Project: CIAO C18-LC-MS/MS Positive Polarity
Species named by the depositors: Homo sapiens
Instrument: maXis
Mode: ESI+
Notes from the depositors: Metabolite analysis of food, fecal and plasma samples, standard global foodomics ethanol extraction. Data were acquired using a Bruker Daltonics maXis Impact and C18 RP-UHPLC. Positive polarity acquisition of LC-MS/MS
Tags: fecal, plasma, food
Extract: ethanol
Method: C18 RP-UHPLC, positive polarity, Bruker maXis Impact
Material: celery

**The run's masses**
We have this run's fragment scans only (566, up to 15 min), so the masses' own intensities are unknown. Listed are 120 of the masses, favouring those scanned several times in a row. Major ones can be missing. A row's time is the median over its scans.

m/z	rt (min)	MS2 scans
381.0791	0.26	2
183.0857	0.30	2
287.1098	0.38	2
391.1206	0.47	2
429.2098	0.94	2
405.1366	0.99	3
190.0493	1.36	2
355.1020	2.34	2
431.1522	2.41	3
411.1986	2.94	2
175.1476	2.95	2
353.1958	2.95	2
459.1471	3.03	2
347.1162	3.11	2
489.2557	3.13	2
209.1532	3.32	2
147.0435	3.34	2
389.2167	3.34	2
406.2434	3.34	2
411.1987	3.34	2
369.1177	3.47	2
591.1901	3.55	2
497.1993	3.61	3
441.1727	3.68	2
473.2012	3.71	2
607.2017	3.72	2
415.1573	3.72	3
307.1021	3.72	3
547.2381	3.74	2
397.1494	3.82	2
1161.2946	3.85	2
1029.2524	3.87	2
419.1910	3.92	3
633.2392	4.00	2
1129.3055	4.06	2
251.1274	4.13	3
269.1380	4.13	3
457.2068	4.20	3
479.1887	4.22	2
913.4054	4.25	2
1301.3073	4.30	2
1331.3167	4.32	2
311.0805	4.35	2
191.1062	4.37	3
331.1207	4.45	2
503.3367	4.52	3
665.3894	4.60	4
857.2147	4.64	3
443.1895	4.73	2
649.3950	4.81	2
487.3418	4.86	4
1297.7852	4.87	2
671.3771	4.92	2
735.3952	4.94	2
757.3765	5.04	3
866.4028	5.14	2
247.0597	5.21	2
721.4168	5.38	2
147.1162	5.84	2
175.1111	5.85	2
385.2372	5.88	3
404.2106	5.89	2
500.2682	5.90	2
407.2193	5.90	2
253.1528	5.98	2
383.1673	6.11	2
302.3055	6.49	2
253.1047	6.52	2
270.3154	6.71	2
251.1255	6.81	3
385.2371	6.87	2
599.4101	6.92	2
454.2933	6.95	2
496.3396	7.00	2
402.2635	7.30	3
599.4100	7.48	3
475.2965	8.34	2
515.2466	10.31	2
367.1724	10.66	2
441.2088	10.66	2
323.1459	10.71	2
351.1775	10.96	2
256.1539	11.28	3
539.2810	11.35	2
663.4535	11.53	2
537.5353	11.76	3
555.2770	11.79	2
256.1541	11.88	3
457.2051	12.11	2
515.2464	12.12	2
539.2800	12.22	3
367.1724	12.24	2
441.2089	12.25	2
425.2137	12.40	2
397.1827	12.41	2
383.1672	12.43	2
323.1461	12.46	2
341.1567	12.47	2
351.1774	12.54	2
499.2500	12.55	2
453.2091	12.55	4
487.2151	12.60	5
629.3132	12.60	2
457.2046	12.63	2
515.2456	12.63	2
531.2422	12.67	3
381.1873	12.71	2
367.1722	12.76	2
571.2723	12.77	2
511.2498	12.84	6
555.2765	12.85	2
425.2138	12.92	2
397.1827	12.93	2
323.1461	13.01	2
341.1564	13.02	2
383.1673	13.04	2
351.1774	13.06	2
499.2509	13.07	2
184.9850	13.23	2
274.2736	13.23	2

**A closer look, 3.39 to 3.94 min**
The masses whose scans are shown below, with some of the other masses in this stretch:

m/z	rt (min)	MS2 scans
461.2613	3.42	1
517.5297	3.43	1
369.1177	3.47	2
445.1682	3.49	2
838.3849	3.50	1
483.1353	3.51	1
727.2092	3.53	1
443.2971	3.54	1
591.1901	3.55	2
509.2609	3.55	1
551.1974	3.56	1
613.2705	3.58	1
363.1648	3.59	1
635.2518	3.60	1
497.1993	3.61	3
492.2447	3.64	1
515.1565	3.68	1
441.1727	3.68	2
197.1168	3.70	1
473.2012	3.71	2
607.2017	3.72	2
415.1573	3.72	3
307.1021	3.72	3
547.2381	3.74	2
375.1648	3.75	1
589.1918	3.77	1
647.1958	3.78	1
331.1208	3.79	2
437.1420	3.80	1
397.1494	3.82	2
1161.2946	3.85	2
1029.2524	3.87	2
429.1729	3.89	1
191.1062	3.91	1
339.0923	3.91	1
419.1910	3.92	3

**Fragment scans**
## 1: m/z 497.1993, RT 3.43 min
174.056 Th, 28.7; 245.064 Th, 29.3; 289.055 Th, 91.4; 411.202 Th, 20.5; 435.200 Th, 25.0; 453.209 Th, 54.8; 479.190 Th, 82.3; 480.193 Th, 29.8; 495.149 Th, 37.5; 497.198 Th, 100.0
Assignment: Likely formula C22H34O11 ([M+Na]+, ion C22H34NaO11+). A better scan would help confirm this.
Annotated peaks:
  245.064: C10H13O7+
  289.055: C11H13O9+
  411.202: C21H31O8+ (loss of CH3NaO3)
  453.209: C21H34NaO9+ (loss of CO2)
  497.198: precursor

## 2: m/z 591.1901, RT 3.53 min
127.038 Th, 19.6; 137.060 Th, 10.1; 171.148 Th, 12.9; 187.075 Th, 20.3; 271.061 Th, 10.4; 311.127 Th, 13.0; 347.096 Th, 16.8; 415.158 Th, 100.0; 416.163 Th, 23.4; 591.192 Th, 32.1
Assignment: Precursor loses C6H8O6 to 415.158. Fragments with one fitting formula: 127.038 C6H7O3+.

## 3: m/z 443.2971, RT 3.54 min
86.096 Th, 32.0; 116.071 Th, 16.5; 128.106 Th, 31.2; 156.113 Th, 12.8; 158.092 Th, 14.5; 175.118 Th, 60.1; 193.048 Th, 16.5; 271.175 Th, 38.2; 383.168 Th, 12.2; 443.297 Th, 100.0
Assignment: Likely formula C20H38N6O5 ([M+H]+, ion C20H39N6O5+).
Annotated peaks:
  86.096: C5H12N+
  116.071: C5H10NO2+
  128.106: C7H14NO+
  156.113: C7H14N3O+
  158.092: C6H12N3O2+
  175.118: C6H15N4O2+
  193.048: C10H9O4+
  271.175: C12H23N4O3+
  443.297: precursor
Ranked candidates for C20H38N6O5 [M+H]+:
  0.19 Leupeptin acid, CC(=O)NC(CC(C)C)C(=O)NC(CC(C)C)C(=O)NC(CCCN=C(N)N)C(=O)O
  0.07 CCC(C)C(NC(C)=O)C(=O)NC(CC(C)C)C(=O)NC(CCCN=C(N)N)C(=O)O (in silico)
  0.74 not listed

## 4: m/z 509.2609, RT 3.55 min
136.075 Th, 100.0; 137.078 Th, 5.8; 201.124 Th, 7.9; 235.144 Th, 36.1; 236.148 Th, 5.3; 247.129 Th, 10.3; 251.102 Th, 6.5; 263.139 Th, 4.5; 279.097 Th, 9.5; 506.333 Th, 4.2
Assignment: Likely formula C24H36N4O8 ([M+H]+, ion C24H37N4O8+). Likely class: Polypeptides.
Annotated peaks:
  136.075: C8H10NO+
  235.144: C13H19N2O2+
  247.129: C10H19N2O5+
  251.102: C12H15N2O4+
  279.097: C13H15N2O5+
Ranked candidates for C24H36N4O8 [M+H]+:
  0.13 CC(C)CC(NC(=O)C(CC(=O)O)NC(=O)C(Cc1ccc(O)cc1)NC(=O)C(N)C(C)C)C(=O)O (in silico)
  0.03 CCC(C)C(NC(=O)C(CC(=O)O)NC(=O)C(Cc1ccc(O)cc1)NC(=O)C(N)C(C)C)C(=O)O (in silico)
  0.84 not listed

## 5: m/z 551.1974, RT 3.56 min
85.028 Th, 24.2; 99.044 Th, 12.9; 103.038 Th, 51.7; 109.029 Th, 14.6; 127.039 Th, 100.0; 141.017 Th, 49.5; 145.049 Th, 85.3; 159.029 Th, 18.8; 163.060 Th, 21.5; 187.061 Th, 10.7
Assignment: Best ion formula, uncertain: C23H35O15+.
Annotated peaks:
  85.028: C4H5O2+
  99.044: C5H7O2+
  103.038: C4H7O3+
  109.029: C6H5O2+
  127.039: C6H7O3+
  141.017: C6H5O4+
  145.049: C6H9O4+
  159.029: C6H7O5+
  163.060: C6H11O5+

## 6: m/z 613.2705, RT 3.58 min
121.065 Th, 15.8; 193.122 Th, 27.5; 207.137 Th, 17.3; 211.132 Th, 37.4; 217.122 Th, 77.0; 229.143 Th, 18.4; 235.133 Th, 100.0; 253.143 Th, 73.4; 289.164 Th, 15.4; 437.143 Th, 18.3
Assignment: Likely formula C26H44O16 ([M+H]+, ion C26H45O16+). Likely class: Fatty Acyls.
Annotated peaks:
  121.065: C8H9O+
  193.122: C12H17O2+
  207.137: C13H19O2+
  211.132: C12H19O3+
  217.122: C14H17O2+
  229.143: C12H21O4+
  235.133: C14H19O3+
  253.143: C14H21O4+
  289.164: C14H25O6+
Ranked candidates for C26H44O16 [M+H]+:
  0.18 CC(CC=CCC(C)C(CC(=O)O)OC1OC(CO)C(O)C(O)C1O)C(CC(=O)O)OC1OC(CO)C(O)C(O)C1O
  0.82 not listed

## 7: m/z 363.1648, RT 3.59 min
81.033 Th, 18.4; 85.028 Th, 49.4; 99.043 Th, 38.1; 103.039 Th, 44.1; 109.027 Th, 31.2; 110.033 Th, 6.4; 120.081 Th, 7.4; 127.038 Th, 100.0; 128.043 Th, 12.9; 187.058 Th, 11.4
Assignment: The ion is C16H27O9+.
Annotated peaks:
  81.033: C5H5O+
  85.028: C4H5O2+
  99.043: C5H7O2+
  103.039: C4H7O3+
  109.027: C6H5O2+
  127.038: C6H7O3+

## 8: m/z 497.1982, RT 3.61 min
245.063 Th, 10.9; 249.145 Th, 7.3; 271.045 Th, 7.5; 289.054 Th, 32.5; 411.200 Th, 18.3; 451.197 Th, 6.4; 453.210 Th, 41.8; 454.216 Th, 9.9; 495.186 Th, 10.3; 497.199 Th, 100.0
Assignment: Likely formula C22H34O11 ([M+Na]+, ion C22H34NaO11+).
Annotated peaks:
  245.063: C8H14NaO7+
  249.145: C13H22NaO3+
  271.045: C11H11O8+
  289.054: C11H13O9+
  411.200: C21H31O8+ (loss of CH3NaO3)
  453.210: C21H34NaO9+ (loss of CO2)
  497.199: precursor

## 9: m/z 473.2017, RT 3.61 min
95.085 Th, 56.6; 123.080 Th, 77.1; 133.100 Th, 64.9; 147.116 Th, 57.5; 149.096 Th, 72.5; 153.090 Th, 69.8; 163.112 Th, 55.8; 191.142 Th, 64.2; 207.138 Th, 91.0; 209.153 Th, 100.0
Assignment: The ion is best explained as C22H33O11+.
Annotated peaks:
  95.085: C7H11+
  123.080: C8H11O+
  133.100: C10H13+
  147.116: C11H15+
  149.096: C10H13O+
  153.090: C9H13O2+
  163.112: C11H15O+
  191.142: C13H19O+
  207.138: C13H19O2+
  209.153: C13H21O2+

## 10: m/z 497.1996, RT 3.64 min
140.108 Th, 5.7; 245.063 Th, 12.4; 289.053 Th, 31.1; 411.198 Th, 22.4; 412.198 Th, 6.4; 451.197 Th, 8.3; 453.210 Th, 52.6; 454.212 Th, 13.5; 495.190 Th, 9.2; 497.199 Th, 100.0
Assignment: Likely formula C22H34O11 ([M+Na]+, ion C22H34NaO11+).
Annotated peaks:
  245.063: C8H14NaO7+
  289.053: C9H14NaO9+
  411.198: C19H32NaO8+ (loss of C3H2O3)
  453.210: C21H34NaO9+ (loss of CO2)
  497.199: precursor

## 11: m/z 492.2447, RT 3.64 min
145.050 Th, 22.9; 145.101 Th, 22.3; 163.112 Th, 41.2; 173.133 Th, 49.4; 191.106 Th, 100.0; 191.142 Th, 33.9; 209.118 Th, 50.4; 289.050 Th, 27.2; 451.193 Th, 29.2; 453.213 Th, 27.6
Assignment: This mass peaks at the same time as that of scan 1, and together they fit one molecule, C22H34O11, as [M+Na]+ there and [M+NH4]+ here. So this ion is probably C22H38NO11+.
Annotated peaks:
  145.050: C6H9O4+
  145.101: C11H13+
  163.112: C11H15O+
  173.133: C13H17+
  191.106: C12H15O2+
  191.142: C13H19O+

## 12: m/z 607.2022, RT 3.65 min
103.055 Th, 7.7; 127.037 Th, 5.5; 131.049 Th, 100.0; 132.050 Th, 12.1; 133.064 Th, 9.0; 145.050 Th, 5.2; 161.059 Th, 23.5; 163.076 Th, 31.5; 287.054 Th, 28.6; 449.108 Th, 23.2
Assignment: The ion is C29H35O14+.
Annotated peaks:
  103.055: C8H7+
  131.049: C9H7O+
  133.064: C9H9O+
  161.059: C10H9O2+
  163.076: C10H11O2+
  287.054: C15H11O6+
  449.108: C21H21O11+

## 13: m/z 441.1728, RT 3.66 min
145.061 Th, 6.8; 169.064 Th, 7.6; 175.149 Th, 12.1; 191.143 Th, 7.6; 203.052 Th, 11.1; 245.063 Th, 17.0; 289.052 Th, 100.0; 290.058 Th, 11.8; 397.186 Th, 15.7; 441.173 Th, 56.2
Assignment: Best ion formula, uncertain: C19H30NaO10+.
Annotated peaks:
  145.061: C8H10NaO+
  169.064: C12H9O+
  191.143: C13H19O+
  203.052: C6H12NaO6+
  245.063: C8H14NaO7+
  289.052: C9H14NaO9+
  441.173: precursor

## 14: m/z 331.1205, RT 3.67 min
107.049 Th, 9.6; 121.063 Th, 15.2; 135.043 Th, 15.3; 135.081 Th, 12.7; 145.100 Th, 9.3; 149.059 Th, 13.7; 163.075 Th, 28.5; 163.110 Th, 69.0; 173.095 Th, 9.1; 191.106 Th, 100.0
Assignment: Fragments with one fitting formula: 145.100 C11H13+, 135.081 C9H11O+, 107.049 C7H7O+.

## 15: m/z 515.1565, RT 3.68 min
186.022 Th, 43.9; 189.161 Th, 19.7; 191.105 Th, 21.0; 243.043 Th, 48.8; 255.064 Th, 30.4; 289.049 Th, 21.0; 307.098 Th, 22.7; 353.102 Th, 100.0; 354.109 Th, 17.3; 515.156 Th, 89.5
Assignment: Precursor loses C6H10O5 to 353.102.

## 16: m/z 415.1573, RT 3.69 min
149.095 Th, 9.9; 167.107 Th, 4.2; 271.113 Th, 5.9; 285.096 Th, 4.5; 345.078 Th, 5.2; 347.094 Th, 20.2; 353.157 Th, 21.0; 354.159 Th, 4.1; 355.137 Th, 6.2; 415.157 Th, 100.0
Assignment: Likely formula C17H28O10 ([M+Na]+, ion C17H28NaO10+).
Annotated peaks:
  149.095: C10H13O+
  285.096: C13H17O7+
  345.078: C12H18NaO10+ (loss of C5H10)
  347.094: C12H20NaO10+ (loss of C5H8)
  353.157: C16H26NaO7+ (loss of CH2O3)
  355.137: C17H23O8+
  415.157: precursor
Ranked candidates for C17H28O10 [M+Na]+:
  0.06 CC(C)=CCOC1OC(COC(=O)CC(C)(O)CC(=O)O)C(O)C(O)C1O (in silico)
  0.05 C=CC(C)(C)OC1OC(COC(=O)CC(C)(O)CC(=O)O)C(O)C(O)C1O (in silico)
  0.89 not listed

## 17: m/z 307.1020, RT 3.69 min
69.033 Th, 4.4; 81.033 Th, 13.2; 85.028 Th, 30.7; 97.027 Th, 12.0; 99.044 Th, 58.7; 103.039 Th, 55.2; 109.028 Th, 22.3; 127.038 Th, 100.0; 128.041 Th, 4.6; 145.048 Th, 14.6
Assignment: The ion is C12H19O9+.
Annotated peaks:
  69.033: C4H5O+
  81.033: C5H5O+
  85.028: C4H5O2+
  97.027: C5H5O2+
  99.044: C5H7O2+
  103.039: C4H7O3+
  109.028: C6H5O2+
  127.038: C6H7O3+
  145.048: C6H9O4+

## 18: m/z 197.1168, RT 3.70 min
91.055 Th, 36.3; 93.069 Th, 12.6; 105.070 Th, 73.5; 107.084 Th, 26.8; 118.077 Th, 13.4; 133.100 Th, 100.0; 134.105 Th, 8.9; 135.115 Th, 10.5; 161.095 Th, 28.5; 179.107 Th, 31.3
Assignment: Formula C11H16O3, ion [M+H]+. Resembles Loliolide (C12(C)CC(O)CC(C)(C)C1=CC(=O)O2) but not peak for peak; possibly an isomer. Class: Benzofurans.
Annotated peaks:
  91.055: C7H7+
  93.069: C7H9+
  105.070: C8H9+ (loss of C3H8O3)
  107.084: C8H11+ (loss of C3H6O3)
  118.077: C9H10+•
  133.100: C10H13+ (loss of CH2O2 + H2O)
  135.115: C10H15+ (loss of CH2O3)
  161.095: C11H13O+ (loss of 2 H2O)
  179.107: C11H15O2+ (loss of H2O)

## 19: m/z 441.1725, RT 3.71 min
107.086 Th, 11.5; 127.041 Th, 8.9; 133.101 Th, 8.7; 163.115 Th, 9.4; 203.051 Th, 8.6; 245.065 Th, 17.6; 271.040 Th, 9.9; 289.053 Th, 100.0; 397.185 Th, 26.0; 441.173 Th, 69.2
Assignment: Best ion formula, uncertain: C19H30NaO10+.
Annotated peaks:
  107.086: C8H11+
  133.101: C10H13+
  245.065: C10H13O7+
  289.053: C9H14NaO9+
  441.173: precursor

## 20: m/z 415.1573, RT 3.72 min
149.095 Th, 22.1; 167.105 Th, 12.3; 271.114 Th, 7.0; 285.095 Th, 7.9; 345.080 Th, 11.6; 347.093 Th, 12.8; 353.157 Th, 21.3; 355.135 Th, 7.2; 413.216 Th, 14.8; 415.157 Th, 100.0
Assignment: Precursor loses C2H4O2 to 355.135.

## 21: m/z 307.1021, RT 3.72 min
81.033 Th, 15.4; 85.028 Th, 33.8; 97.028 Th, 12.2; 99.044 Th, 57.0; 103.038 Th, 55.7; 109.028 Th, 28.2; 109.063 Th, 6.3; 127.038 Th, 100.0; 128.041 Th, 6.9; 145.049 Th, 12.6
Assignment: The ion is C12H19O9+.
Annotated peaks:
  81.033: C5H5O+
  85.028: C4H5O2+
  97.028: C5H5O2+
  99.044: C5H7O2+
  103.038: C4H7O3+
  109.028: C6H5O2+
  127.038: C6H7O3+
  145.049: C6H9O4+

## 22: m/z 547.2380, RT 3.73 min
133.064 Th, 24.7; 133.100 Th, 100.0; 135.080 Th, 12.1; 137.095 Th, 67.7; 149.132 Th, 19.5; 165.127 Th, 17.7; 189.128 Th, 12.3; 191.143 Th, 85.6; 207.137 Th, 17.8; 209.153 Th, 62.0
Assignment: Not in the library, but it fragments like a known compound (CC1=C(C=CC(C)OC2OC(CO)C(O)C(O)C2OC2OCC(O)(CO)C2O)C(C)(C)CC(=O)C1) offset by +43.9898 = +CO2. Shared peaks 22, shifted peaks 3. Ion C25H39O13+, neutral C25H38O13. Likely change: a carboxyl group added. The formula is firmer than the structure.
Annotated peaks:
  133.100: C10H13+
  135.080: C9H11O+
  137.095: C9H13O+
  149.132: C11H17+
  191.143: C13H19O+
  207.137: C13H19O2+
  209.153: C13H21O2+

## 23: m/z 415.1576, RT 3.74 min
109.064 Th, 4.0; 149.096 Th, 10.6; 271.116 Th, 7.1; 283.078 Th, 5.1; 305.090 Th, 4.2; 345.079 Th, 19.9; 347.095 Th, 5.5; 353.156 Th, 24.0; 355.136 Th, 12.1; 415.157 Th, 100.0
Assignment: Likely formula C17H28O10 ([M+Na]+, ion C17H28NaO10+).
Annotated peaks:
  109.064: C7H9O+
  149.096: C10H13O+
  271.116: C13H19O6+
  283.078: C11H16NaO7+
  345.079: C12H18NaO10+ (loss of C5H10)
  353.156: C16H26NaO7+ (loss of CH2O3)
  415.157: precursor
Ranked candidates for C17H28O10 [M+Na]+:
  0.06 CC(C)=CCOC1OC(COC(=O)CC(C)(O)CC(=O)O)C(O)C(O)C1O (in silico)
  0.05 C=CC(C)(C)OC1OC(COC(=O)CC(C)(O)CC(=O)O)C(O)C(O)C1O (in silico)
  0.89 not listed

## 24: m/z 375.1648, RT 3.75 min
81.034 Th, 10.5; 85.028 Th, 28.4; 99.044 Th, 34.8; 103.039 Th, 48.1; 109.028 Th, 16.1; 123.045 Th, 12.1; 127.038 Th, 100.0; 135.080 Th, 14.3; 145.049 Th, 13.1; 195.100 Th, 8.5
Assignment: Best ion formula, uncertain: C17H27O9+.
Annotated peaks:
  81.034: C5H5O+
  85.028: C4H5O2+
  99.044: C5H7O2+
  103.039: C4H7O3+
  109.028: C6H5O2+
  127.038: C6H7O3+
  135.080: C9H11O+
  145.049: C6H9O4+
  195.100: C11H15O3+

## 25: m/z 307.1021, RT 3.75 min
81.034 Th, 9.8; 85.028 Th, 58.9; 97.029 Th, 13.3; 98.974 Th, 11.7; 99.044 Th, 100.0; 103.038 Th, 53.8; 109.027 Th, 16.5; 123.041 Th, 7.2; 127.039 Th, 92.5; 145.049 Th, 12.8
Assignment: The ion is C12H19O9+.
Annotated peaks:
  81.034: C5H5O+
  85.028: C4H5O2+
  97.029: C5H5O2+
  99.044: C5H7O2+
  103.038: C4H7O3+
  109.027: C6H5O2+
  127.039: C6H7O3+
  145.049: C6H9O4+

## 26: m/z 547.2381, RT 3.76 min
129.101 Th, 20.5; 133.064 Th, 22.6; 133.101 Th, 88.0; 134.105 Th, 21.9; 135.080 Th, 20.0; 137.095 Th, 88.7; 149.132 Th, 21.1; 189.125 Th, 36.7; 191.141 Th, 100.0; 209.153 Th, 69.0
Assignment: Fragments with one fitting formula: 149.132 C11H17+, 135.080 C9H11O+, 133.101 C10H13+.

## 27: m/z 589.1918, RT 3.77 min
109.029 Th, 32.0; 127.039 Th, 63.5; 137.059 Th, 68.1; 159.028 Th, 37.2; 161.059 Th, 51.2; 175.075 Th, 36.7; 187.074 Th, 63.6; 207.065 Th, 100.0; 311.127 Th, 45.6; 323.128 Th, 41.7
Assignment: Best ion formula, uncertain: C29H33O13+.
Annotated peaks:
  109.029: C6H5O2+
  127.039: C6H7O3+
  159.028: C6H7O5+
  161.059: C10H9O2+
  175.075: C11H11O2+
  187.074: C12H11O2+
  207.065: C11H11O4+
  311.127: C19H19O4+
  323.128: C20H19O4+

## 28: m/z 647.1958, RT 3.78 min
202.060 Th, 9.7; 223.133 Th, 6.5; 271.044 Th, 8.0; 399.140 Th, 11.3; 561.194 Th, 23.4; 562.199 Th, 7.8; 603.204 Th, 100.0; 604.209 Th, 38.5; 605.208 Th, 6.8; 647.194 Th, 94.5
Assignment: Likely formula C29H36O15 ([M+Na]+, ion C29H36NaO15+).
Annotated peaks:
  223.133: C13H19O3+
  271.044: C11H11O8+
  399.140: C20H24NaO7+
  603.204: C28H36NaO13+ (loss of CO2)
  647.194: precursor
Ranked candidates for C29H36O15 [M+Na]+:
  0.14 COc1cc(C=CCO)ccc1OC(CO)C(O)c1ccc(OC2OC(COC(=O)CC(=O)O)C(O)C(O)C2O)c(OC)c1 (in silico)
  0.86 not listed

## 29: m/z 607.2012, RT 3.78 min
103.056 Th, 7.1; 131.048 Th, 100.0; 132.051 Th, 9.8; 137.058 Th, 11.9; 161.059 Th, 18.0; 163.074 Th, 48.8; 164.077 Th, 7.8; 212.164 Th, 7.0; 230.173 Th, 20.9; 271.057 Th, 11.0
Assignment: Best ion formula, uncertain: C29H35O14+. This ion alone may not settle the call.
Annotated peaks:
  131.048: C9H7O+
  161.059: C10H9O2+
  163.074: C10H11O2+

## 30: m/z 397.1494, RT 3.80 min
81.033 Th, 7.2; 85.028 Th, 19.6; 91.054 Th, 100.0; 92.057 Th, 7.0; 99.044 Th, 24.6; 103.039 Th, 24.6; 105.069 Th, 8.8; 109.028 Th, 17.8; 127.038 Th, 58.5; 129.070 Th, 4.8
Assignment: The ion is C19H25O9+.
Annotated peaks:
  81.033: C5H5O+
  85.028: C4H5O2+
  91.054: C7H7+
  99.044: C5H7O2+
  103.039: C4H7O3+
  105.069: C8H9+
  109.028: C6H5O2+
  127.038: C6H7O3+
  129.070: C10H9+

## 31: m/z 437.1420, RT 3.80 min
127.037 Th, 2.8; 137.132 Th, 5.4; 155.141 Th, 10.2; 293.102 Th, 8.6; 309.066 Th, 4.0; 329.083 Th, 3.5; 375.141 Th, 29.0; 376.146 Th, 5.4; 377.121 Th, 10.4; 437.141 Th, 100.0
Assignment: Tentatively CC(O)(CC(=O)O)CC(=O)OCC1OC(OCc2ccccc2)C(O)C(O)C1O or a related isomer (C19H26O10, [M+Na]+).
Annotated peaks:
  137.132: C10H17+
  293.102: C15H17O6+
  329.083: C12H18NaO9+
  375.141: C18H24NaO7+ (loss of CH2O3)
  437.141: precursor

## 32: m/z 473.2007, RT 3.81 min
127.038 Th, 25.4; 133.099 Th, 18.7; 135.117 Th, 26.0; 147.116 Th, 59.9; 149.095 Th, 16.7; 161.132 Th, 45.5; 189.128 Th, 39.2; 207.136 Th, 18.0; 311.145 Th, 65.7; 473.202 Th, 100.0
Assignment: Precursor loses C12H20O10 to 149.095. Fragments with one fitting formula: 161.132 C12H17+, 149.095 C10H13O+, 147.116 C11H15+, 135.117 C10H15+.

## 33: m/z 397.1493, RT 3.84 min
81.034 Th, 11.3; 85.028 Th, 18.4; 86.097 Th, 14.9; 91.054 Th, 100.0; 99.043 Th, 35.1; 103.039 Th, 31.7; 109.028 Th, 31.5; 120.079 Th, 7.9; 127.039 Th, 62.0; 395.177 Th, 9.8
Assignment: Fragments with one fitting formula: 127.039 C6H7O3+, 109.028 C6H5O2+, 103.039 C4H7O3+, 91.054 C7H7+, 86.097 C5H12N+, 85.028 C4H5O2+. Commonly read as 91.054 (benzyl or tropylium), though other structures fit.

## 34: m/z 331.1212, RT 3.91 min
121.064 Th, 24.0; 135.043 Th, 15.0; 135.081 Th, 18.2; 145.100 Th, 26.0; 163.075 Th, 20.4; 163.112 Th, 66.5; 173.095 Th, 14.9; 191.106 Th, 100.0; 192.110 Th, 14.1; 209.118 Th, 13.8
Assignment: Fragments with one fitting formula: 163.112 C11H15O+, 145.100 C11H13+.

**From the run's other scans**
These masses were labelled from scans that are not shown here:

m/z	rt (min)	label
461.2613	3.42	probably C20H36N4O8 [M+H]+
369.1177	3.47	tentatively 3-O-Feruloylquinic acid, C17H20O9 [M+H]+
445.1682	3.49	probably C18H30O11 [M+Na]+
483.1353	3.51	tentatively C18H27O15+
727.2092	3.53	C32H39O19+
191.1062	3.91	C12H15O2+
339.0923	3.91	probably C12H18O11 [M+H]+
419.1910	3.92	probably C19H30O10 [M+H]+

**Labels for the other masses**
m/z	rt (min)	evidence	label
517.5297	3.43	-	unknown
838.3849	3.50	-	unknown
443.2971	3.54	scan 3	probably C20H38N6O5 [M+H]+
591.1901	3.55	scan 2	unknown
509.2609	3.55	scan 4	probably C24H36N4O8 [M+H]+
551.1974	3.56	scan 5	tentatively C23H35O15+
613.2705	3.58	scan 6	probably C26H44O16 [M+H]+
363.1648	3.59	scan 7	C16H27O9+
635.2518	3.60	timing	probably [M+Na]+ of the molecule that gives 613.2705 (C26H44O16)
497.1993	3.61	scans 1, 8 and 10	probably C22H34O11 [M+Na]+
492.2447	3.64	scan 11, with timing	probably [M+NH4]+ of the molecule that gives 497.1993 (C22H34O11)
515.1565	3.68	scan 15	unknown
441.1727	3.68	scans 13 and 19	tentatively C19H30NaO10+
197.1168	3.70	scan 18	tentatively Loliolide or an isomer, C11H16O3 [M+H]+
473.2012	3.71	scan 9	C22H33O11+
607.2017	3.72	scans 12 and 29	C29H35O14+
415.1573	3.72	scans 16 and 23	probably C17H28O10 [M+Na]+
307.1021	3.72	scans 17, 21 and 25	C12H19O9+
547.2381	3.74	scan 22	C25H39O13+
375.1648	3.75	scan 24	tentatively C17H27O9+
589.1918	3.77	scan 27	tentatively C29H33O13+
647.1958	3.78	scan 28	probably C29H36O15 [M+Na]+
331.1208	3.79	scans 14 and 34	unknown
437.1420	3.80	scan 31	tentatively CC(O)(CC(=O)O)CC(=O)OCC1OC(OCc2ccccc2)C(O)C(O)C1O or an isomer, C19H26O10 [M+Na]+
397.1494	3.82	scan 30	C19H25O9+
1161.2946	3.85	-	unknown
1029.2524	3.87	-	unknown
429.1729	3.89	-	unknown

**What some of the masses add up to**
- At 3.58 min, 2 masses probably come from one molecule, C26H44O16: 613.2705 [M+H]+ and 635.2518 [M+Na]+.
- At 3.61 min, 2 masses probably come from one molecule, C22H34O11: 497.1993 [M+Na]+ and 492.2447 [M+NH4]+.